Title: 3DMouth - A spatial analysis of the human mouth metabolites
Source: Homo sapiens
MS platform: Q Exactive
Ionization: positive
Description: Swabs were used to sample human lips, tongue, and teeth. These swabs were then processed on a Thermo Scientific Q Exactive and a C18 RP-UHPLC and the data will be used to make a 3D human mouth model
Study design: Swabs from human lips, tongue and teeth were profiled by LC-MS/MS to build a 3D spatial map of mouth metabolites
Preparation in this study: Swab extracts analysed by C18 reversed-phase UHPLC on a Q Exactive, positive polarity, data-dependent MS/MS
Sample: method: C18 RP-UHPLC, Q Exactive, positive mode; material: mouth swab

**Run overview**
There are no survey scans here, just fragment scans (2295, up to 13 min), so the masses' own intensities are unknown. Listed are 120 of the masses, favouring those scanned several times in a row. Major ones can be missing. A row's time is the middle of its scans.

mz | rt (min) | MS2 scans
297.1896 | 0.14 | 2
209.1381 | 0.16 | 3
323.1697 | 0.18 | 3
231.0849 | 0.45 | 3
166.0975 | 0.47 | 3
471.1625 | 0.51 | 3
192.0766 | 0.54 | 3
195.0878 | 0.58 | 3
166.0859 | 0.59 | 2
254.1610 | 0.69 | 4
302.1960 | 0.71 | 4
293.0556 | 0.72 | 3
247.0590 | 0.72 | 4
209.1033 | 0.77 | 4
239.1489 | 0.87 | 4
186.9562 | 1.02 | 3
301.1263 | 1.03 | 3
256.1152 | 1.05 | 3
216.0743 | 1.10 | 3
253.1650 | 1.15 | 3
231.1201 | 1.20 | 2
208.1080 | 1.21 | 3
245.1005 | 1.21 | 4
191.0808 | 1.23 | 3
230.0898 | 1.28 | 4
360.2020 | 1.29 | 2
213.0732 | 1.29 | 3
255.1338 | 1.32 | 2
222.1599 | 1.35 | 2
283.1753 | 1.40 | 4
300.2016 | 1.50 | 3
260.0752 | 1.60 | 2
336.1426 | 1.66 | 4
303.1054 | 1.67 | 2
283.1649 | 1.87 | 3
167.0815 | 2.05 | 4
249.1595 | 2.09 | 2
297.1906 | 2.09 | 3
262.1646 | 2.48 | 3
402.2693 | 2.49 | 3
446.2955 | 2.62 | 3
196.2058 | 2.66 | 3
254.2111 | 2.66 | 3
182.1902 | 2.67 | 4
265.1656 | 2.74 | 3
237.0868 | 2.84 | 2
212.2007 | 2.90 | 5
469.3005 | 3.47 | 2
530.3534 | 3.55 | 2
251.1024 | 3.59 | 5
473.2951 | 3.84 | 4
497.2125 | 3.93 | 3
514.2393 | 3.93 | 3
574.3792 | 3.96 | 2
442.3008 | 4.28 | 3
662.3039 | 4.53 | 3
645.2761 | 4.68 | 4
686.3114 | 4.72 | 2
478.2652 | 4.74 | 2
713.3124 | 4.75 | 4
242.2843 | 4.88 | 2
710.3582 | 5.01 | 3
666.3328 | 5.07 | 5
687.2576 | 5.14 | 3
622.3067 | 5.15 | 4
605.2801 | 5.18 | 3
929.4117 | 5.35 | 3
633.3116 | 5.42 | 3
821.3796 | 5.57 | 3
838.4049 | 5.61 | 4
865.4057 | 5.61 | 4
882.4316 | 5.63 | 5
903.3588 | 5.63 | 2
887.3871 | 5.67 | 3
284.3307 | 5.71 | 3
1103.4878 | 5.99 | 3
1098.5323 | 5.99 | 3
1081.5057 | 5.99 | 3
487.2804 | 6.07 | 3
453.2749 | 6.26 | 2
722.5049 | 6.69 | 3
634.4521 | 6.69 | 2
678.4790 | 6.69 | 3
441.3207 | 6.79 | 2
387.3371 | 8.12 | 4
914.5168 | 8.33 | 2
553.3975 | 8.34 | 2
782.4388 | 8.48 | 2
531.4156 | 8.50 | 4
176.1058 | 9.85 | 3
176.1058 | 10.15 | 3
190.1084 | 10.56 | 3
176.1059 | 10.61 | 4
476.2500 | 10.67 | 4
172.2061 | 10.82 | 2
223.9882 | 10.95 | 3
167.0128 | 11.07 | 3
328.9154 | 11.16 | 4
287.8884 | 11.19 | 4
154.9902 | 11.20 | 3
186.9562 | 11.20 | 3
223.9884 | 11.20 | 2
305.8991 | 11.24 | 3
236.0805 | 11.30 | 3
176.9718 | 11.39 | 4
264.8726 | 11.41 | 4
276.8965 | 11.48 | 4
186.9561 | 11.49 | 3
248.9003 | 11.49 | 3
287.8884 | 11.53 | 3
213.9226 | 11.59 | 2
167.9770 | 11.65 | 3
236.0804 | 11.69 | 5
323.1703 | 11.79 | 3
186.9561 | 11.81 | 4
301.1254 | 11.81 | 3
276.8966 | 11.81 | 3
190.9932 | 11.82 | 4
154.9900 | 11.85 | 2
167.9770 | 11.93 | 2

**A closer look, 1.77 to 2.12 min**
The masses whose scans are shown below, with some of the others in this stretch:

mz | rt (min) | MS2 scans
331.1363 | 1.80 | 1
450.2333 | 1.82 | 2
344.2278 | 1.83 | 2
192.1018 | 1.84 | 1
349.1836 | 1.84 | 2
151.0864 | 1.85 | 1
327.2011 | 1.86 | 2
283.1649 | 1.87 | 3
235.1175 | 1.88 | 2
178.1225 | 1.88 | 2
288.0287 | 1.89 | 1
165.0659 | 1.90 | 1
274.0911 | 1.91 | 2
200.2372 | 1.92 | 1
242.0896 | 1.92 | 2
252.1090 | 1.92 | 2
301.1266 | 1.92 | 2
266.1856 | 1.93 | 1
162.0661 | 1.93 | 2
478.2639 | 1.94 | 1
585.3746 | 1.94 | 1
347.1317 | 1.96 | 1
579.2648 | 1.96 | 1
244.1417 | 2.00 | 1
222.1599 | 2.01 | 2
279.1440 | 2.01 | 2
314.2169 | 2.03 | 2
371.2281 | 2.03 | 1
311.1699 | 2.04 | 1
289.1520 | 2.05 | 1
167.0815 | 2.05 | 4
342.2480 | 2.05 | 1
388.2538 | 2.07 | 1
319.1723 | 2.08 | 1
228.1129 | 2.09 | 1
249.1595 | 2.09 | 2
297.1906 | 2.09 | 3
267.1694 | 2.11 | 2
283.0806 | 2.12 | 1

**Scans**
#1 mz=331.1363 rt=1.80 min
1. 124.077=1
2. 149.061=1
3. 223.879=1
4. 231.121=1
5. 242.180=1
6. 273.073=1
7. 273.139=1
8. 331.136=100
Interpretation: The ion is C13H24NaO8+. This ion alone may not settle the call.

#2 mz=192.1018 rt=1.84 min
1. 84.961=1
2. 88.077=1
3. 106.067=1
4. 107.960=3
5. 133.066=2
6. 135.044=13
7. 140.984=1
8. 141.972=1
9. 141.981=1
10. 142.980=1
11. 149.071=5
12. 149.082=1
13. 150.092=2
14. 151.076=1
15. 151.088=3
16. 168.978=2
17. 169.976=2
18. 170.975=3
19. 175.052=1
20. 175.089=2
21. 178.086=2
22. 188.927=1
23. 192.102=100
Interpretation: Best ion formula, uncertain: C11H14NO2+. A better scan would help confirm this.

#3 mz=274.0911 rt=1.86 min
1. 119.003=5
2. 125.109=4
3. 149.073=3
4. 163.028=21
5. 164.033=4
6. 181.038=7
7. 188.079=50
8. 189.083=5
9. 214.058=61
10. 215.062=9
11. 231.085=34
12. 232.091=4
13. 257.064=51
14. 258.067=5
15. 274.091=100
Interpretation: Best ion formula, uncertain: C10H13N5NaO3+. Confidence 0.59.
Peak assignments:
274.091 precursor
257.064 C10H10N4NaO3+ (NH3 lost)
231.085 C9H12N4NaO2+ (HNCO lost)
214.058 C9H9N3NaO2+ (CH4N2O lost)
181.038 C9H6N2NaO+ (CH7N3O2 lost)
149.073 C8H9N2O+
125.109 C7H13N2+

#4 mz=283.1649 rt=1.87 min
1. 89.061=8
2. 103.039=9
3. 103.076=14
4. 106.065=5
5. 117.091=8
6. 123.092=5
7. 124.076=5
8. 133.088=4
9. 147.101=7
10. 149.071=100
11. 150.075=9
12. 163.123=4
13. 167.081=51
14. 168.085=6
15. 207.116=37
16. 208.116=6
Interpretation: Best ion formula, uncertain: C14H23N2O4+. Confidence 0.53.
Peak assignments:
167.081 C8H11N2O2+
163.123 C10H15N2+
149.071 C8H9N2O+
147.101 C7H15O3+
124.076 C7H10NO+
123.092 C7H11N2+
117.091 C6H13O2+
106.065 C7H8N+
103.076 C5H11O2+
103.039 C4H7O3+

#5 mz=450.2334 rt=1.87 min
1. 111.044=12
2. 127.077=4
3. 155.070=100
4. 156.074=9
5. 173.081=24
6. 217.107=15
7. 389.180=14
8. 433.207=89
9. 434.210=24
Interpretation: Likely 1,4,7,14,17,20-hexaoxacyclohexacosane-8,13,21,26-tetrone, O=C1CCCCC(=O)OCCOCCOC(=O)CCCCC(=O)OCCOCCO1 (C20H32O10, [M+NH4]+). Confidence 0.74. Likely class: Carboxylic acids and derivatives.
Peak assignments:
433.207 C20H33O10+ (NH3 lost)
389.180 C18H29O9+ (C2H7NO lost)
217.107 C10H17O5+
173.081 C8H13O4+
127.077 C7H11O2+
111.044 C6H7O2+
Candidates for C20H32O10 [M+NH4]+, with the chance of each:
1,4,7,14,17,20-hexaoxacyclohexacosane-8,13,21,26-tetrone, O=C1CCCCC(=O)OCCOCCOC(=O)CCCCC(=O)OCCOCCO1: 0.74
something else: 0.26

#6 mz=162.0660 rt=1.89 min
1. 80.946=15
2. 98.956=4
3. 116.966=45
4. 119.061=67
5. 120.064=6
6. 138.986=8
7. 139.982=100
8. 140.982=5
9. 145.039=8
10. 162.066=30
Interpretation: C8H8N3O+; most likely C8H7N3O as [M+H]+. No structure assigned. Much of the strong signal is not assigned to this ion.

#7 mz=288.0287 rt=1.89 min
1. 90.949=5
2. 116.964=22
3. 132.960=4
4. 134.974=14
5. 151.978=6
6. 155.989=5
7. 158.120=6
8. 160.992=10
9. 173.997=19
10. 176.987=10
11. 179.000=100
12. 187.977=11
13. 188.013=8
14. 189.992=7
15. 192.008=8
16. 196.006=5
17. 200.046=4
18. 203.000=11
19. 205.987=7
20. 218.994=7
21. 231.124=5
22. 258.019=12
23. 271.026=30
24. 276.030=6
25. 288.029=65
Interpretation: Likely iron adduct ion: FeC10H16O6+. Confidence 0.79.

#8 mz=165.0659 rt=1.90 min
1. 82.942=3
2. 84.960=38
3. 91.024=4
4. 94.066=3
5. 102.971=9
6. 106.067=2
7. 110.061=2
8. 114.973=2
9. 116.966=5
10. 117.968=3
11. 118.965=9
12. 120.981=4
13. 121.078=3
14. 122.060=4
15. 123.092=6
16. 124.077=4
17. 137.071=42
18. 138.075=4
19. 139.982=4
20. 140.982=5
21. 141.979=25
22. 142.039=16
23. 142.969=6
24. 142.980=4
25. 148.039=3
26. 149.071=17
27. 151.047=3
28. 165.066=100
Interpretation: Best ion formula, uncertain: C8H9N2O2+.

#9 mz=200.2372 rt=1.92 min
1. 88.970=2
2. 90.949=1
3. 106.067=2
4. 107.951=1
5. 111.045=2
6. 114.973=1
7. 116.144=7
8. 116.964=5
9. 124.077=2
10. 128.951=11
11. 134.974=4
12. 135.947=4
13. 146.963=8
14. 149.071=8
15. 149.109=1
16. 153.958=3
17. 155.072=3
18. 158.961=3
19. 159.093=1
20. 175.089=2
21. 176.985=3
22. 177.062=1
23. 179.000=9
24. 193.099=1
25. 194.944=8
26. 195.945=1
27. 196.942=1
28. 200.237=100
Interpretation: Best ion formula, uncertain: C13H30N+.

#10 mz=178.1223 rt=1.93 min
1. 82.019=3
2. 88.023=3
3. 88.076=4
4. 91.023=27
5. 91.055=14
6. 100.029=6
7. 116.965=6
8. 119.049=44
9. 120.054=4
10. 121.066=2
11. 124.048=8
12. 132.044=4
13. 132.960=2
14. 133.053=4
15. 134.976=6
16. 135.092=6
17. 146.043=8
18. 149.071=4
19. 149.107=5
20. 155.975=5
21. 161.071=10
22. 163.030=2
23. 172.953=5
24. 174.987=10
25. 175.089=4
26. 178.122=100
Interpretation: The ion is C11H16NO+. A better scan would help confirm this.

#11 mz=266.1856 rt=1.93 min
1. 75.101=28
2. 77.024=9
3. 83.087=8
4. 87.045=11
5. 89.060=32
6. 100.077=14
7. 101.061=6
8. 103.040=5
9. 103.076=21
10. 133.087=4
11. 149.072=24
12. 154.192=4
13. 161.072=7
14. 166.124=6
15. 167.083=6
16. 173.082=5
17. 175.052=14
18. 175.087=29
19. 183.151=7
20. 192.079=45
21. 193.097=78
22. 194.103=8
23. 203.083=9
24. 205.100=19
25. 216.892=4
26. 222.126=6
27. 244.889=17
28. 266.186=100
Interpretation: The ion is C14H24N3O2+. A better scan would help confirm this. Confidence 0.96.
Peak assignments:
266.186 precursor
222.126 C11H16N3O2+ (C3H8 lost)
193.097 C10H13N2O2+ (C4H11N lost)
183.151 C10H19N2O+ (C4H5NO lost)
167.083 C8H11N2O2+ (C6H13N lost)
166.124 C10H16NO+
149.072 C8H9N2O+
103.076 C5H11O2+
101.061 C5H9O2+
100.077 C5H10NO+
87.045 C4H7O2+
83.087 C6H11+

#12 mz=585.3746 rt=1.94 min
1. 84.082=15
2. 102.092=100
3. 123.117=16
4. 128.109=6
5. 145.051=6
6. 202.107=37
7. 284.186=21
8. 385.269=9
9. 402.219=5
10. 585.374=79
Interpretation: Best ion formula, uncertain: C30H53N2O9+. Confidence 0.69.
Peak assignments:
585.374 precursor
385.269 C20H37N2O5+
284.186 C15H26NO4+
202.107 C9H16NO4+
145.051 C6H9O4+
128.109 C7H14NO+
123.117 C9H15+
102.092 C5H12NO+
84.082 C5H10N+
Candidates for C30H52N2O9 [M+H]+, with the chance of each:
CC1(C)CC(OC(=O)CCC(=O)OC2CC(C)(C)N(CCOC(=O)CCC(=O)O)C(C)(C)C2)CC(C)(C)N1CCO (in silico): 0.10
something else: 0.90

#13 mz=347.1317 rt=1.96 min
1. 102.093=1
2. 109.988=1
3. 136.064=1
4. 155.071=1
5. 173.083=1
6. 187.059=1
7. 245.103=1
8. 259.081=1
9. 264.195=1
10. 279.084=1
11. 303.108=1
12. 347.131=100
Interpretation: Best ion formula, uncertain: C14H20N4NaO5+. This ion alone may not settle the call. Confidence 0.78.
Peak assignments:
347.131 precursor
109.988 C4NO3+
102.093 C5H12NO+

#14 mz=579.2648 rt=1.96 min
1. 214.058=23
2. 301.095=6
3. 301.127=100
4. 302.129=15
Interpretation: C26H36N8NaO6+; most likely C13H18N4O3 as [2M+Na]+. No structure assigned. This ion alone may not settle the call. Confidence 0.82.

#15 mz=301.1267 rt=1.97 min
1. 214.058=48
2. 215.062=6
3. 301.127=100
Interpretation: Elutes with scan 14, and together they fit one molecule, C13H18N4O3, as [2M+Na]+ there and [M+Na]+ here. The ion is then C13H18N4NaO3+.
Peak assignments:
301.127 precursor
214.058 C9H9N3NaO2+ (C4H9NO lost)

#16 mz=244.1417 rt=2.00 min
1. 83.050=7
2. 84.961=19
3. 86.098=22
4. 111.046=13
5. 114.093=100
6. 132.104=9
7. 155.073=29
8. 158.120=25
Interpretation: Low-mass fragments fit 114.093 C6H12NO+, 86.098 C5H12N+.

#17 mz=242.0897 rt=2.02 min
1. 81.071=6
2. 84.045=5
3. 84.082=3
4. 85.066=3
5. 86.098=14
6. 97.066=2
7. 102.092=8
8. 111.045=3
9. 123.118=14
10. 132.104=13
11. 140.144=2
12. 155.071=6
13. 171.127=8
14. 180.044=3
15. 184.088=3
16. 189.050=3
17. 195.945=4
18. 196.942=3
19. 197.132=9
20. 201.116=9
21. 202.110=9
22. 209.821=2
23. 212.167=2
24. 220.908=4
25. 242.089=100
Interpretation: Best ion formula, uncertain: C11H13N3NaO2+. This ion alone may not settle the call.

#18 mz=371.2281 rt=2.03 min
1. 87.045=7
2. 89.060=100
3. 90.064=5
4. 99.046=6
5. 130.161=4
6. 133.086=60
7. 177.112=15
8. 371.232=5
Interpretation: C16H34O9, seen as [M+H]+; assigned to Octaethylene glycol, OCCOCCOCCOCCOCCOCCOCCOCCO. Confidence 0.91.
Peak assignments:
371.232 precursor
177.112 C8H17O4+ (*CCOCCOCCOCCO)
99.046 C5H7O2+
89.060 C4H9O2+ (*CCOCCO)
87.045 C4H7O2+
Candidates for C16H34O9 [M+H]+, with the chance of each:
Octaethylene glycol, OCCOCCOCCOCCOCCOCCOCCOCCO: 0.91
something else: 0.09

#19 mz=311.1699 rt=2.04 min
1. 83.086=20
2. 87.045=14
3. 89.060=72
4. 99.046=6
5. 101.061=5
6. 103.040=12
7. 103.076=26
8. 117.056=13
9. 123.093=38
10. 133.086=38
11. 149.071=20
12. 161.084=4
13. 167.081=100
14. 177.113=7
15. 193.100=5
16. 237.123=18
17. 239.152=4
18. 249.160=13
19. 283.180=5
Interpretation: Best ion formula, uncertain: C13H27O8+. Confidence 0.69.
Peak assignments:
177.113 C8H17O4+
117.056 C5H9O3+
103.076 C5H11O2+
103.040 C4H7O3+
101.061 C5H9O2+
99.046 C5H7O2+
89.060 C4H9O2+
87.045 C4H7O2+
83.086 C6H11+

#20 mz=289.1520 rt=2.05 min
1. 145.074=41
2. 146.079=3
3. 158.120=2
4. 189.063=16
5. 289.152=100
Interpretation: Best ion formula, uncertain: C14H22N2NaO3+. Confidence 0.69.
Peak assignments:
289.152 precursor
189.063 C8H10N2NaO2+
145.074 C7H10N2Na+

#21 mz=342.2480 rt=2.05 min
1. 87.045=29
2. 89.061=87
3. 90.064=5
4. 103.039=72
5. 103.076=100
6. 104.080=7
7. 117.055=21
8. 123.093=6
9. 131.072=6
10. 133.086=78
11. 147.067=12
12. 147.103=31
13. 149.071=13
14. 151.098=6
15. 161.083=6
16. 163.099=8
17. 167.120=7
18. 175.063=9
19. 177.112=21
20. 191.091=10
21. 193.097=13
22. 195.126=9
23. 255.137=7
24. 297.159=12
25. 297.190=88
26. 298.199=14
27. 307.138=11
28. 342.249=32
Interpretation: Best ion formula, uncertain: C15H36NO7+. A better scan would help confirm this. Confidence 0.69.
Peak assignments:
342.249 precursor
297.190 C13H29O7+ (C2H7N lost)
177.112 C8H17O4+
161.083 C7H13O4+
151.098 C6H15O4+
147.103 C7H15O3+
147.067 C6H11O4+
131.072 C6H11O3+
117.055 C5H9O3+
103.076 C5H11O2+
103.039 C4H7O3+
89.061 C4H9O2+
87.045 C4H7O2+

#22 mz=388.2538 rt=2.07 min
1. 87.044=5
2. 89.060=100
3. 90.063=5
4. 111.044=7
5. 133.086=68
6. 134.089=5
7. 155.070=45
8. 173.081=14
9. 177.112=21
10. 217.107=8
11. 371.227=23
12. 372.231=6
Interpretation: Comes out with scan 18, and together they fit one molecule, C16H34O9, as [M+H]+ there and [M+NH4]+ here. Tentatively Octaethylene glycol, OCCOCCOCCOCCOCCOCCOCCOCCO (C16H34O9, [M+NH4]+). Confidence 0.54. Likely class: Organooxygen compounds.
Peak assignments:
371.227 C16H35O9+ (NH3 lost)
177.112 C8H17O4+
173.081 C8H13O4+
111.044 C6H7O2+
89.060 C4H9O2+
87.044 C4H7O2+
Candidates for C16H34O9 [M+NH4]+, with the chance of each:
Octaethylene glycol, OCCOCCOCCOCCOCCOCCOCCOCCO: 0.54
something else: 0.46

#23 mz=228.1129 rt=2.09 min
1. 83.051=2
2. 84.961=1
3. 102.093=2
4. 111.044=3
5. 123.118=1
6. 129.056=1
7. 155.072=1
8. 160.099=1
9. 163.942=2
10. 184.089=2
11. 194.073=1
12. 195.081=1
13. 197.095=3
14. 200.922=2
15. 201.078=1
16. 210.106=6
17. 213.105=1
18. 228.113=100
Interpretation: Best ion formula, uncertain: C13H14N3O+. A better scan would help confirm this.

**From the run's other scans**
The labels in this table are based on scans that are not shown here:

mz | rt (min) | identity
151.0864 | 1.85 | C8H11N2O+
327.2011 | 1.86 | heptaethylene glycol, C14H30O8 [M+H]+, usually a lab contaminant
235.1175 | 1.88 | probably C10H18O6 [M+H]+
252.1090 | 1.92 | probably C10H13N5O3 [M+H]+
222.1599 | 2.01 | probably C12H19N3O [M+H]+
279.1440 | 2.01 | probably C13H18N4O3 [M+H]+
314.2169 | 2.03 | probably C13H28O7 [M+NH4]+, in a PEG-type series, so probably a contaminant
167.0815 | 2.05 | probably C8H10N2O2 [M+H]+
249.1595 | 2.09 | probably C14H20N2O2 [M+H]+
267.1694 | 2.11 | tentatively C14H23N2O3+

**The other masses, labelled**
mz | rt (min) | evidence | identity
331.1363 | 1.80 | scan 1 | probably C13H24NaO8+
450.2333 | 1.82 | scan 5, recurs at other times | likely 1,4,7,14,17,20-hexaoxacyclohexacosane-8,13,21,26-tetrone, C20H32O10 [M+NH4]+, usually a lab contaminant (perhaps background, or a peak's tail)
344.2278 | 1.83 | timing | probably [M+NH4]+ of the molecule that gives 327.2011 (heptaethylene glycol), usually a lab contaminant
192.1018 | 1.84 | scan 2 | tentatively C11H14NO2+
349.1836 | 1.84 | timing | probably [M+Na]+ of the molecule that gives 327.2011 (heptaethylene glycol), usually a lab contaminant
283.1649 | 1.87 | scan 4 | tentatively C14H23N2O4+
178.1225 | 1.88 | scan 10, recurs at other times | probably C11H16NO+ (perhaps background, or a peak's tail)
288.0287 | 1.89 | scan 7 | probably an iron adduct ion
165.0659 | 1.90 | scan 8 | tentatively C8H9N2O2+
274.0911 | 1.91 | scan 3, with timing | probably [M+Na]+ of the molecule that gives 252.1090 (C10H13N5O3)
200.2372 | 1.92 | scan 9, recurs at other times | tentatively C13H30N+ (perhaps background, or a peak's tail)
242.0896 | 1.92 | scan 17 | tentatively C11H13N3NaO2+
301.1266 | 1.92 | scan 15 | probably C13H18N4O3 [M+Na]+
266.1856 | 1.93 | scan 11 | probably C14H24N3O2+
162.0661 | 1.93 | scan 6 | probably C8H7N3O [M+H]+ (the spectrum may be mixed)
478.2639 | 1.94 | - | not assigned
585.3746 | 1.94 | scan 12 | tentatively C30H53N2O9+
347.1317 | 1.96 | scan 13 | tentatively C14H20N4NaO5+
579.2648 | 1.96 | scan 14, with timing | probably [2M+Na]+ of the molecule that gives 301.1266 (C13H18N4O3)
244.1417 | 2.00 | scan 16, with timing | probably [M+Na]+ of the molecule that gives 222.1599 (C12H19N3O)
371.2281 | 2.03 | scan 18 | Octaethylene glycol, C16H34O9 [M+H]+, usually a lab contaminant
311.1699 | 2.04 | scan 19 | tentatively C13H27O8+
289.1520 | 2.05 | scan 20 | tentatively C14H22N2NaO3+
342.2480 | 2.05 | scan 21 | tentatively C15H36NO7+, in a PEG-type series, so probably a contaminant
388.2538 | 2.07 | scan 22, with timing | probably [M+NH4]+ of the molecule that gives 371.2281 (Octaethylene glycol), usually a lab contaminant
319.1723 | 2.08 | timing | probably [M+Na]+ of the molecule that gives 314.2169 (C13H28O7), in a PEG-type series, so probably a contaminant
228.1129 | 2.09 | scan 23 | tentatively C13H14N3O+
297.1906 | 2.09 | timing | probably [M+H]+ of the molecule that gives 314.2169 (C13H28O7), in a PEG-type series, so probably a contaminant
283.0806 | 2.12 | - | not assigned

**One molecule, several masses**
- At 1.86 min, 3 masses probably come from one molecule, heptaethylene glycol (C14H30O8), usually a lab contaminant: 327.2011 [M+H]+, 349.1836 [M+Na]+ and 344.2278 [M+NH4]+.
- At 1.92 min, 2 masses probably come from one molecule, C10H13N5O3: 252.1090 [M+H]+ and 274.0911 [M+Na]+.
- At 1.92 min, 2 masses probably come from one molecule, C13H18N4O3: 301.1266 [M+Na]+ and 579.2648 [2M+Na]+.
- At 2.01 min, 2 masses probably come from one molecule, C12H19N3O: 222.1599 [M+H]+ and 244.1417 [M+Na]+.
- At 2.03 min, 3 masses probably come from one molecule, C13H28O7, in a PEG-type series, so probably a contaminant: 314.2169 [M+NH4]+, 297.1906 [M+H]+ and 319.1723 [M+Na]+.
- At 2.03 min, 2 masses probably come from one molecule, Octaethylene glycol (C16H34O9), usually a lab contaminant: 371.2281 [M+H]+ and 388.2538 [M+NH4]+.